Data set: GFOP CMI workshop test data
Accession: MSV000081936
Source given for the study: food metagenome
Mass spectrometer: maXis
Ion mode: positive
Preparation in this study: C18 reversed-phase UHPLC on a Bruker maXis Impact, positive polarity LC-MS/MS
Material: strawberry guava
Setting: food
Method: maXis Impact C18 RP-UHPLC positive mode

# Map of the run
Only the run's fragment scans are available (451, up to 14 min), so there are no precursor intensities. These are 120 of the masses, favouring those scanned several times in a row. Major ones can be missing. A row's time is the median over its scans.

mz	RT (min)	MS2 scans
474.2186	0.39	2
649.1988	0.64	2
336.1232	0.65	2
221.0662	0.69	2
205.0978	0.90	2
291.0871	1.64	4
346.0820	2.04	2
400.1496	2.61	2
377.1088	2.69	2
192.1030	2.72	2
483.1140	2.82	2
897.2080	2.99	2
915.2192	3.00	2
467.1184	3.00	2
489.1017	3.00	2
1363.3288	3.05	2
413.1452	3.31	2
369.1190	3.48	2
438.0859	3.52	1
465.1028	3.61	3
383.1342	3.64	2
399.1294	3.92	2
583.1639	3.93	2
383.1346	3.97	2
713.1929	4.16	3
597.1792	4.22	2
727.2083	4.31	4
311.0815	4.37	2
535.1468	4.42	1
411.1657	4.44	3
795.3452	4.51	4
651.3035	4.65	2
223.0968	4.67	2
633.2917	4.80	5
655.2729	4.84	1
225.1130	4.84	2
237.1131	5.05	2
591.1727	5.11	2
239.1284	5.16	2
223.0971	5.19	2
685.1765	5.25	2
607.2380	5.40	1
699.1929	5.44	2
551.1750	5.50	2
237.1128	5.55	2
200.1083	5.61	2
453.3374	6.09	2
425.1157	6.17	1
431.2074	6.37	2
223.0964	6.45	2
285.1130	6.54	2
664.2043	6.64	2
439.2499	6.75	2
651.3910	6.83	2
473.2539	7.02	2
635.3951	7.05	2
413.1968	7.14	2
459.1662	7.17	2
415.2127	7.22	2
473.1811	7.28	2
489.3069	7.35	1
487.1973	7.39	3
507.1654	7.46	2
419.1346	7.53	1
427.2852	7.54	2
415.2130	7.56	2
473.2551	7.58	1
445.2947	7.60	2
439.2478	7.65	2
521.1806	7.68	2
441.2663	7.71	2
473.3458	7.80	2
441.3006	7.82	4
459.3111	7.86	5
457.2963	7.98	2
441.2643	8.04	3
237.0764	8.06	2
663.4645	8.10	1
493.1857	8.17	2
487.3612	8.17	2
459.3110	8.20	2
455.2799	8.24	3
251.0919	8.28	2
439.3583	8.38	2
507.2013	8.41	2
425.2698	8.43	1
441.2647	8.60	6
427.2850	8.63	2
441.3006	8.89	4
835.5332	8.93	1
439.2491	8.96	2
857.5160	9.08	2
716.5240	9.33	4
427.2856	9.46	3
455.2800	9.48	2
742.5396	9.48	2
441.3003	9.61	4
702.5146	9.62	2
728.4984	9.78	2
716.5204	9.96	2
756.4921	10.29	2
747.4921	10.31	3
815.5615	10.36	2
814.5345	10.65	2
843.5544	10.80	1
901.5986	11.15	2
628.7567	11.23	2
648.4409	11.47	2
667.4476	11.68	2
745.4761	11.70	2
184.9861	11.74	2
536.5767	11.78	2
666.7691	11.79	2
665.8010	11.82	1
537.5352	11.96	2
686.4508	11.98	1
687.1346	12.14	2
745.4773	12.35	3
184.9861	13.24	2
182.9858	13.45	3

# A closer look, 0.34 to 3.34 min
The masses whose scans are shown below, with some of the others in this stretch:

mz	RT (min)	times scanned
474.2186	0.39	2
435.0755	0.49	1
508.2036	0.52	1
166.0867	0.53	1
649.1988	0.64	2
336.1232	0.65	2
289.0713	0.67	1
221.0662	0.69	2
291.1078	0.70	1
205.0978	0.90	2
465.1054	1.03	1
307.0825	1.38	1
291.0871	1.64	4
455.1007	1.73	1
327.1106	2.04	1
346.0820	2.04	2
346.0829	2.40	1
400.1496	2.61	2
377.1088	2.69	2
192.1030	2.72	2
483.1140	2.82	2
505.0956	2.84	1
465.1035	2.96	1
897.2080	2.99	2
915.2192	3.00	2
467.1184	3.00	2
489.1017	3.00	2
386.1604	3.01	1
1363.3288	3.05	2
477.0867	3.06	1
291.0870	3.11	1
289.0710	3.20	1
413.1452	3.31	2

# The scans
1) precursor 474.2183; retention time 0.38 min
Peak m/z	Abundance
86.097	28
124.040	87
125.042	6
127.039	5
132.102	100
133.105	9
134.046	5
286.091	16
Low-mass fragments fit 132.102 C6H14NO2+, 124.040 C6H6NO2+, 86.097 C5H12N+. Often a marker: 86.097 (leucine or isoleucine immonium); isomers are possible.

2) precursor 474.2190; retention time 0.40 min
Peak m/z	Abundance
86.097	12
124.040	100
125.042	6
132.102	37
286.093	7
Low-mass fragments fit 132.102 C6H14NO2+, 124.040 C6H6NO2+, 86.097 C5H12N+.

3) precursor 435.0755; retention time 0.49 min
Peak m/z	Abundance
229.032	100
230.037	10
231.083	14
Not annotated.

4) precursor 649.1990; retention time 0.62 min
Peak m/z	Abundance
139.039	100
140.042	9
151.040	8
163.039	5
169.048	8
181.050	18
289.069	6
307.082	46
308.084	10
Best ion formula, uncertain: C27H37O18+.
Annotated peaks: 307.082 C15H15O7+; 181.050 C9H9O4+; 163.039 C9H7O3+; 151.040 C8H7O3+; 139.039 C7H7O3+

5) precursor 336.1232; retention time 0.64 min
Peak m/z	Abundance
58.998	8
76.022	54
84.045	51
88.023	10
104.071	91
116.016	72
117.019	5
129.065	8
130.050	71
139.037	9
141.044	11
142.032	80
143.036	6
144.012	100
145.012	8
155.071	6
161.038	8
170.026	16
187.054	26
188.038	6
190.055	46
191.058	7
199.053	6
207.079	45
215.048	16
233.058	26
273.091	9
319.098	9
[M+H]+ of C12H21N3O6S; probably Glutathione ethyl ester, CCOC(=O)CNC(=O)C(CS)NC(=O)CCC(N)C(=O)O or a near isomer. Class: Carboxylic acids and derivatives.
Annotated peaks: 273.091 C11H17N2O4S+; 215.048 C8H11N2O3S+; 190.055 C7H12NO3S+; 188.038 C7H10NO3S+; 187.054 C7H11N2O2S+; 161.038 C5H9N2O2S+; 155.071 C8H11O3+; 144.012 C5H6NO2S+; 142.032 C6H8NOS+; 141.044 C9H5N2+; 130.050 C5H8NO3+; 116.016 C4H6NOS+; 104.071 C4H10NO2+; 84.045 C4H6NO+; 76.022 C2H6NS+

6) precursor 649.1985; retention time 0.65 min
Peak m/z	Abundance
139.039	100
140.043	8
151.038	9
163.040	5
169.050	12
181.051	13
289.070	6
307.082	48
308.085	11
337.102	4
Best ion formula, uncertain: C27H37O18+.
Annotated peaks: 307.082 C15H15O7+; 169.050 C8H9O4+; 163.040 C9H7O3+; 139.039 C7H7O3+

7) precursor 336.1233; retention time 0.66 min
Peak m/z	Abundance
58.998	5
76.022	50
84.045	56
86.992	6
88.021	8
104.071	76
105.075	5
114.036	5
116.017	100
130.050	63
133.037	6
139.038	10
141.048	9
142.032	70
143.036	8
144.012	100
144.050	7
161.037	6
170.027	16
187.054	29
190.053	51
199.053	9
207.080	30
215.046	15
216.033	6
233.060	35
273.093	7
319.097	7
[M+H]+ of C12H21N3O6S; probably Glutathione ethyl ester, CCOC(=O)CNC(=O)C(CS)NC(=O)CCC(N)C(=O)O or a near isomer. Class: Carboxylic acids and derivatives.
Annotated peaks: 319.097 C12H19N2O6S+; 233.060 C8H13N2O4S+; 216.033 C8H10NO4S+; 207.080 C7H15N2O3S+; 187.054 C7H11N2O2S+; 170.027 C7H8NO2S+; 161.037 C5H9N2O2S+; 144.012 C5H6NO2S+; 142.032 C6H8NOS+; 141.048 C6H9N2S+; 139.038 C7H7O3+; 130.050 C5H8NO3+; 116.017 C4H6NOS+; 104.071 C4H10NO2+; 84.045 C4H6NO+; 76.022 C2H6NS+

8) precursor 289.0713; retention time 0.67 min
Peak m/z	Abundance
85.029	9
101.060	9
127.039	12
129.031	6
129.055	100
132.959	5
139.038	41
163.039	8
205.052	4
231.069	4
The ion is C15H13O6+.

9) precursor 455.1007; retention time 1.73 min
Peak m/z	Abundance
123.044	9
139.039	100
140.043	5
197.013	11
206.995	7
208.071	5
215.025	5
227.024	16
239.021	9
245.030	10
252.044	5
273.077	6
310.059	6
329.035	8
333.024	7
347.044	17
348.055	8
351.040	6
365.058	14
Low-mass fragments fit 139.039 C7H7O3+, 123.044 C7H7O2+. Formula candidates: C19H20N4NaO6S+ 0.19.

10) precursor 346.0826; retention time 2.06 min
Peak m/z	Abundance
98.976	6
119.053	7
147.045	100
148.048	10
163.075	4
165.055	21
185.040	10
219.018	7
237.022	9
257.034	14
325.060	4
Unassigned.

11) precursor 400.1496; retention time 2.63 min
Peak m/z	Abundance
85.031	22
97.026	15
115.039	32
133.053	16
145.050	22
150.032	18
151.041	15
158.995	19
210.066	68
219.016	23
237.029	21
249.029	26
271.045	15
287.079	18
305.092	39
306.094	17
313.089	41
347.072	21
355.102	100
Low-mass fragments fit 145.050 C6H9O4+, 115.039 C5H7O3+.

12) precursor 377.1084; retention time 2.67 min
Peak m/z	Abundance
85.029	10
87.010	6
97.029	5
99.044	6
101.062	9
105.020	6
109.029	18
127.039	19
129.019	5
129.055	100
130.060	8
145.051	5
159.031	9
[M+H]+ of C15H20O11; a weak lead is Furaneol 4-(6-malonylglucoside), CC1=C(OC2OC(COC(=O)CC(=O)O)C(O)C(O)C2O)C(=O)C(C)O1 or something close to it.
Annotated peaks: 129.055 C6H9O3+; 129.019 C5H5O4+; 127.039 C6H7O3+; 109.029 C6H5O2+; 99.044 C5H7O2+; 97.029 C5H5O2+; 85.029 C4H5O2+

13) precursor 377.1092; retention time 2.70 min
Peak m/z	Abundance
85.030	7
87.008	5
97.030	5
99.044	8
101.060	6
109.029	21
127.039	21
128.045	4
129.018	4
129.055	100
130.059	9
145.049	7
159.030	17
[M+H]+ of C15H20O11; a weak lead is Furaneol 4-(6-malonylglucoside), CC1=C(OC2OC(COC(=O)CC(=O)O)C(O)C(O)C2O)C(=O)C(C)O1 or something close to it.
Annotated peaks: 159.030 C6H7O5+; 129.055 C6H9O3+; 129.018 C5H5O4+; 127.039 C6H7O3+; 109.029 C6H5O2+; 101.060 C5H9O2+; 99.044 C5H7O2+; 87.008 C3H3O3+

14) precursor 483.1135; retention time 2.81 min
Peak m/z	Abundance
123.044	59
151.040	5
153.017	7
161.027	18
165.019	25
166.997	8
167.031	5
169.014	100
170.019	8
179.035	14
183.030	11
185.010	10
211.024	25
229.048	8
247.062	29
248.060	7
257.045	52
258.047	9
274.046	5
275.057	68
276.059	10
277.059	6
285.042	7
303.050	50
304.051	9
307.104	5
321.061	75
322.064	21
[M+H]+ of C21H22O13; a weak lead is O=C1c2c(cc(O)c(OC3OC(CO)C(O)C(O)C3O)c2O)OC(c2ccc(O)c(O)c2)C1O or something close to it. Class: Flavonoids.
Annotated peaks: 321.061 C15H13O8+; 303.050 C15H11O7+; 257.045 C14H9O5+; 247.062 C13H11O5+; 211.024 C9H7O6+; 183.030 C8H7O5+; 179.035 C9H7O4+; 169.014 C7H5O5+; 165.019 C8H5O4+; 151.040 C8H7O3+; 123.044 C7H7O2+

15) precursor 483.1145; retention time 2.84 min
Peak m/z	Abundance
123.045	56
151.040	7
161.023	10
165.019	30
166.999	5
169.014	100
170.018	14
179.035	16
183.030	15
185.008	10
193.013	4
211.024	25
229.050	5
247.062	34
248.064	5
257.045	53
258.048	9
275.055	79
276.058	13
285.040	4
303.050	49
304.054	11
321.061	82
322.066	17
[M+H]+ of C21H22O13; a weak lead is O=C1c2c(cc(O)c(OC3OC(CO)C(O)C(O)C3O)c2O)OC(c2ccc(O)c(O)c2)C1O or something close to it. Class: Flavonoids.
Annotated peaks: 321.061 C15H13O8+; 303.050 C15H11O7+; 285.040 C15H9O6+; 275.055 C14H11O6+; 257.045 C14H9O5+; 247.062 C13H11O5+; 229.050 C13H9O4+; 211.024 C9H7O6+; 193.013 C9H5O5+; 185.008 C7H5O6+; 183.030 C8H7O5+; 179.035 C9H7O4+; 169.014 C7H5O5+; 165.019 C8H5O4+; 161.023 C9H5O3+; 151.040 C8H7O3+; 123.045 C7H7O2+

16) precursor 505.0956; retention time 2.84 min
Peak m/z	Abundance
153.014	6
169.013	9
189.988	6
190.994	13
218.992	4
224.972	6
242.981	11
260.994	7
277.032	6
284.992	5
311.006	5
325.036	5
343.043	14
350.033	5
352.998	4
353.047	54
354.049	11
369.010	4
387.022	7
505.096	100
Elutes with scan 14, and the two masses fit one molecule, C21H22O13, as [M+H]+ there and [M+Na]+ here. So this ion is probably C21H22NaO13+.

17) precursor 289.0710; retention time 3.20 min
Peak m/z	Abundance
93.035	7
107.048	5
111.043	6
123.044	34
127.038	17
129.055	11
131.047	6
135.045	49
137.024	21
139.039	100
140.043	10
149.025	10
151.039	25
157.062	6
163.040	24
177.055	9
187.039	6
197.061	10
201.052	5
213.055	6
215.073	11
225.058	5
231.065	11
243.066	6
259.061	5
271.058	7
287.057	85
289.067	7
Ion C15H13O6+, likely [M+H]+ of C15H12O6; structure open.
Annotated peaks: 259.061 C14H11O5+; 243.066 C14H11O4+; 213.055 C13H9O3+; 197.061 C13H9O2+; 187.039 C11H7O3+; 177.055 C10H9O3+; 163.040 C9H7O3+; 151.039 C8H7O3+; 139.039 C7H7O3+; 137.024 C7H5O3+; 135.045 C8H7O2+; 123.044 C7H7O2+
Possible structures for C15H12O6 [M+H]+ (probability): 2-(3,4-dihydroxyphenyl)-2H-chromene-3,5,7-triol, OC1=Cc2c(O)cc(O)cc2OC1c1ccc(O)c(O)c1, p=12%; Oc1ccc2c(c1)OC1c3c(O)cc(O)cc3OC2C1O, p=6%; 2-(2,6-dihydroxyphenyl)-5,7-dihydroxy-4H-chromen-3-one, O=C1Cc2c(O)cc(O)cc2OC1c1c(O)cccc1O, p=5%; not listed, p=77%

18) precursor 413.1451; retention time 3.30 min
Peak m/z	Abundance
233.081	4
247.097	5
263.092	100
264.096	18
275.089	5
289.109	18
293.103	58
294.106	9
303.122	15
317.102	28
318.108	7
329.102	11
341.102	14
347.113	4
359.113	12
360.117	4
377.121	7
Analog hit: Isobiflorin | Cc1cc(=O)c2c(O)cc(O)c(C3OC(CO)C(O)C(O)C3O)c2o1 | [M+H]+ | delta +58.0419 | +C3H6O. That gives C19H24O10 ([M+H]+). The link is tentative.
Annotated peaks: 359.113 C19H19O7+; 347.113 C18H19O7+; 317.102 C17H17O6+; 293.103 C15H17O6+; 289.109 C16H17O5+; 263.092 C14H15O5+; 247.097 C14H15O4+

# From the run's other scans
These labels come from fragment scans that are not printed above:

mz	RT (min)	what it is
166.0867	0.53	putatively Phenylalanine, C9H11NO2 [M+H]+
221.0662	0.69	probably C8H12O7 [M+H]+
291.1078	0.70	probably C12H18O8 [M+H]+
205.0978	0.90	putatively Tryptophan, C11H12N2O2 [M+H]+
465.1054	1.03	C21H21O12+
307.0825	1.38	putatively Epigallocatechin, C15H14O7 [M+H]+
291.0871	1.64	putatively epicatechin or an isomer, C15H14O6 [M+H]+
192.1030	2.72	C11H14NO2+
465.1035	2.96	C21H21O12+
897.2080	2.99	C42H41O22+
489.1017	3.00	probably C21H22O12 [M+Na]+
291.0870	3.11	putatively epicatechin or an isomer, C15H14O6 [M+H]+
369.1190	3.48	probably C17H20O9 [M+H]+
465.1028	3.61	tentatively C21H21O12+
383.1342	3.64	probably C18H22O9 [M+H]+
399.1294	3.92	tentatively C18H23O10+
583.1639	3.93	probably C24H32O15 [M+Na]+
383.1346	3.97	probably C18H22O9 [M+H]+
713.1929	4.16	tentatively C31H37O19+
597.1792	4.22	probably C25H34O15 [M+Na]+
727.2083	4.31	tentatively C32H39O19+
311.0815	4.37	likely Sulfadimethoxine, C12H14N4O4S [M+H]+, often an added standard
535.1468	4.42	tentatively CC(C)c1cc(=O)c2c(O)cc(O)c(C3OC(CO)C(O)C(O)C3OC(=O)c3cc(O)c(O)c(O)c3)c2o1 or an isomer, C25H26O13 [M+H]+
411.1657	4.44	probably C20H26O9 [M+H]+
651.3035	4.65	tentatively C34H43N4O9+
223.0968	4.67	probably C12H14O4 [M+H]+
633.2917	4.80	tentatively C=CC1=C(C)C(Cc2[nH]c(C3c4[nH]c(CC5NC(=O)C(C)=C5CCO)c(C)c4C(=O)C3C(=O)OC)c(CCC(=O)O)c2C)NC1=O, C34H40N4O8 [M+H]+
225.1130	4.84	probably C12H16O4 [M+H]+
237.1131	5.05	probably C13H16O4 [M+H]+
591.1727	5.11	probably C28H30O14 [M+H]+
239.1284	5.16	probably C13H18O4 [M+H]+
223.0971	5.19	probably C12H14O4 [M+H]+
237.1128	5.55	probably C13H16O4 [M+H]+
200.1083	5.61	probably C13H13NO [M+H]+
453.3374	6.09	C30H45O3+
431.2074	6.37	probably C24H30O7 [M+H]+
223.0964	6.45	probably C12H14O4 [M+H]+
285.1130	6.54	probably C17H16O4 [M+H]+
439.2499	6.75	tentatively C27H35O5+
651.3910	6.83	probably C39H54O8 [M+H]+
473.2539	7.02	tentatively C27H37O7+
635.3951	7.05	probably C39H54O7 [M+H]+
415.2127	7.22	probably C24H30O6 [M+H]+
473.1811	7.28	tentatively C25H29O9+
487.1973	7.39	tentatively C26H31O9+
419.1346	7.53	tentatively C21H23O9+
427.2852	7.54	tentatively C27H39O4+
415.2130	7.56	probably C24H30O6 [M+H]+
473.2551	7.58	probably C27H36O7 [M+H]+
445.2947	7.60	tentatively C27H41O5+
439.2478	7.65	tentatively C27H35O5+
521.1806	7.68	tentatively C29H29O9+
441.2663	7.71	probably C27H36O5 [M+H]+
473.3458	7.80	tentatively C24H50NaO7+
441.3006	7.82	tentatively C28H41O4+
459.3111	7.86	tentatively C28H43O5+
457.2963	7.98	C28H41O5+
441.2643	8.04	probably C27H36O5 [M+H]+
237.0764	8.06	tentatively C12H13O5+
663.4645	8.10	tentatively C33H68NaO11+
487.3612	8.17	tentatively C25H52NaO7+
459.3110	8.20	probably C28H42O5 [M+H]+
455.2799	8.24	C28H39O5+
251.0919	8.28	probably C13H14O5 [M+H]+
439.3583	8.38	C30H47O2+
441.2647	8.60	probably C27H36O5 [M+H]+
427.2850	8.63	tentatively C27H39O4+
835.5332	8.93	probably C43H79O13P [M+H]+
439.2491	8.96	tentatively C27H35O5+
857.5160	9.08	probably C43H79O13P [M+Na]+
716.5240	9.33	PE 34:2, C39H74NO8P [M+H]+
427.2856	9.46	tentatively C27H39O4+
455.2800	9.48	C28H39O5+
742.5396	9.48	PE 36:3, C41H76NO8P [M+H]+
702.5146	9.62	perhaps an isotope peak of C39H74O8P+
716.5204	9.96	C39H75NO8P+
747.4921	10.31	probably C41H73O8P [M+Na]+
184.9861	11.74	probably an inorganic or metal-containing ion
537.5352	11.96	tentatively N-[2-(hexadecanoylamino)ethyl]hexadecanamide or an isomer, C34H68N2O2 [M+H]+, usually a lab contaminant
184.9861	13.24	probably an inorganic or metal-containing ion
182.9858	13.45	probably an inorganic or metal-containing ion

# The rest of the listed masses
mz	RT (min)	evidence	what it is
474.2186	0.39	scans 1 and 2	no label
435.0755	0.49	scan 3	no label
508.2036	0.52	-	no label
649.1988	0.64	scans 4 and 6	tentatively C27H37O18+
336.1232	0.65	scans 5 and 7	likely Glutathione ethyl ester or an isomer, C12H21N3O6S [M+H]+
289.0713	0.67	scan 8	probably C15H13O6+
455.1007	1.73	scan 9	no label
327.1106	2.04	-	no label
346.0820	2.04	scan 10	no label
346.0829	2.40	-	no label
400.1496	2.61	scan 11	no label
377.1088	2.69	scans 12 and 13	tentatively Furaneol 4-(6-malonylglucoside) or an isomer, C15H20O11 [M+H]+
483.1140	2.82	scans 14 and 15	tentatively O=C1c2c(cc(O)c(OC3OC(CO)C(O)C(O)C3O)c2O)OC(c2ccc(O)c(O)c2)C1O or an isomer, C21H22O13 [M+H]+
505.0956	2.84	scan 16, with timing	probably [M+Na]+ of the molecule that gives 483.1140 (C21H22O13)
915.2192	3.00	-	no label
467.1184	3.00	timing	probably [M+H]+ of the molecule that gives 489.1017 (C21H22O12)
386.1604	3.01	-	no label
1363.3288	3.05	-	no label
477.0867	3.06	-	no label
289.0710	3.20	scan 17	probably C15H12O6 [M+H]+
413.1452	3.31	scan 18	probably C19H24O10 [M+H]+
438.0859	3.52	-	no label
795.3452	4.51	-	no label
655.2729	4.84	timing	probably [M+Na]+ of the molecule that gives 633.2917 (C34H40N4O8)
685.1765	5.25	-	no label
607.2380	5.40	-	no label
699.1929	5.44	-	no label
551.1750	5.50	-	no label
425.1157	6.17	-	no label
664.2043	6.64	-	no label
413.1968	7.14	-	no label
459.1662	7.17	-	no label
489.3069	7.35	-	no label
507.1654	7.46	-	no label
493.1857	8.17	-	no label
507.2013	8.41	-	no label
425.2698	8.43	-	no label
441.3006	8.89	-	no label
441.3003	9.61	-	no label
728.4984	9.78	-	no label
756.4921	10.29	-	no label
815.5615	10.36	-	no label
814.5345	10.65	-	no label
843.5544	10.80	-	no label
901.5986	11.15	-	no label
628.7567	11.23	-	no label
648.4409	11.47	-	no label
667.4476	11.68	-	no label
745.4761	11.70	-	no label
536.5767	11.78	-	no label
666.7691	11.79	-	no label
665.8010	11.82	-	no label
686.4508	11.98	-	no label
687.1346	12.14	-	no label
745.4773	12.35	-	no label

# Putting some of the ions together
- At 2.82 min, 2 masses probably come from one molecule, tentatively O=C1c2c(cc(O)c(OC3OC(CO)C(O)C(O)C3O)c2O)OC(c2ccc(O)c(O)c2)C1O or an isomer (C21H22O13): 483.1140 [M+H]+ and 505.0956 [M+Na]+.
- At 3.00 min, 2 masses probably come from one molecule, C21H22O12: 489.1017 [M+Na]+ and 467.1184 [M+H]+.
- At 4.80 min, 2 masses probably come from one molecule, tentatively C=CC1=C(C)C(Cc2[nH]c(C3c4[nH]c(CC5NC(=O)C(C)=C5CCO)c(C)c4C(=O)C3C(=O)OC)c(CCC(=O)O)c2C)NC1=O (C34H40N4O8): 633.2917 [M+H]+ and 655.2729 [M+Na]+.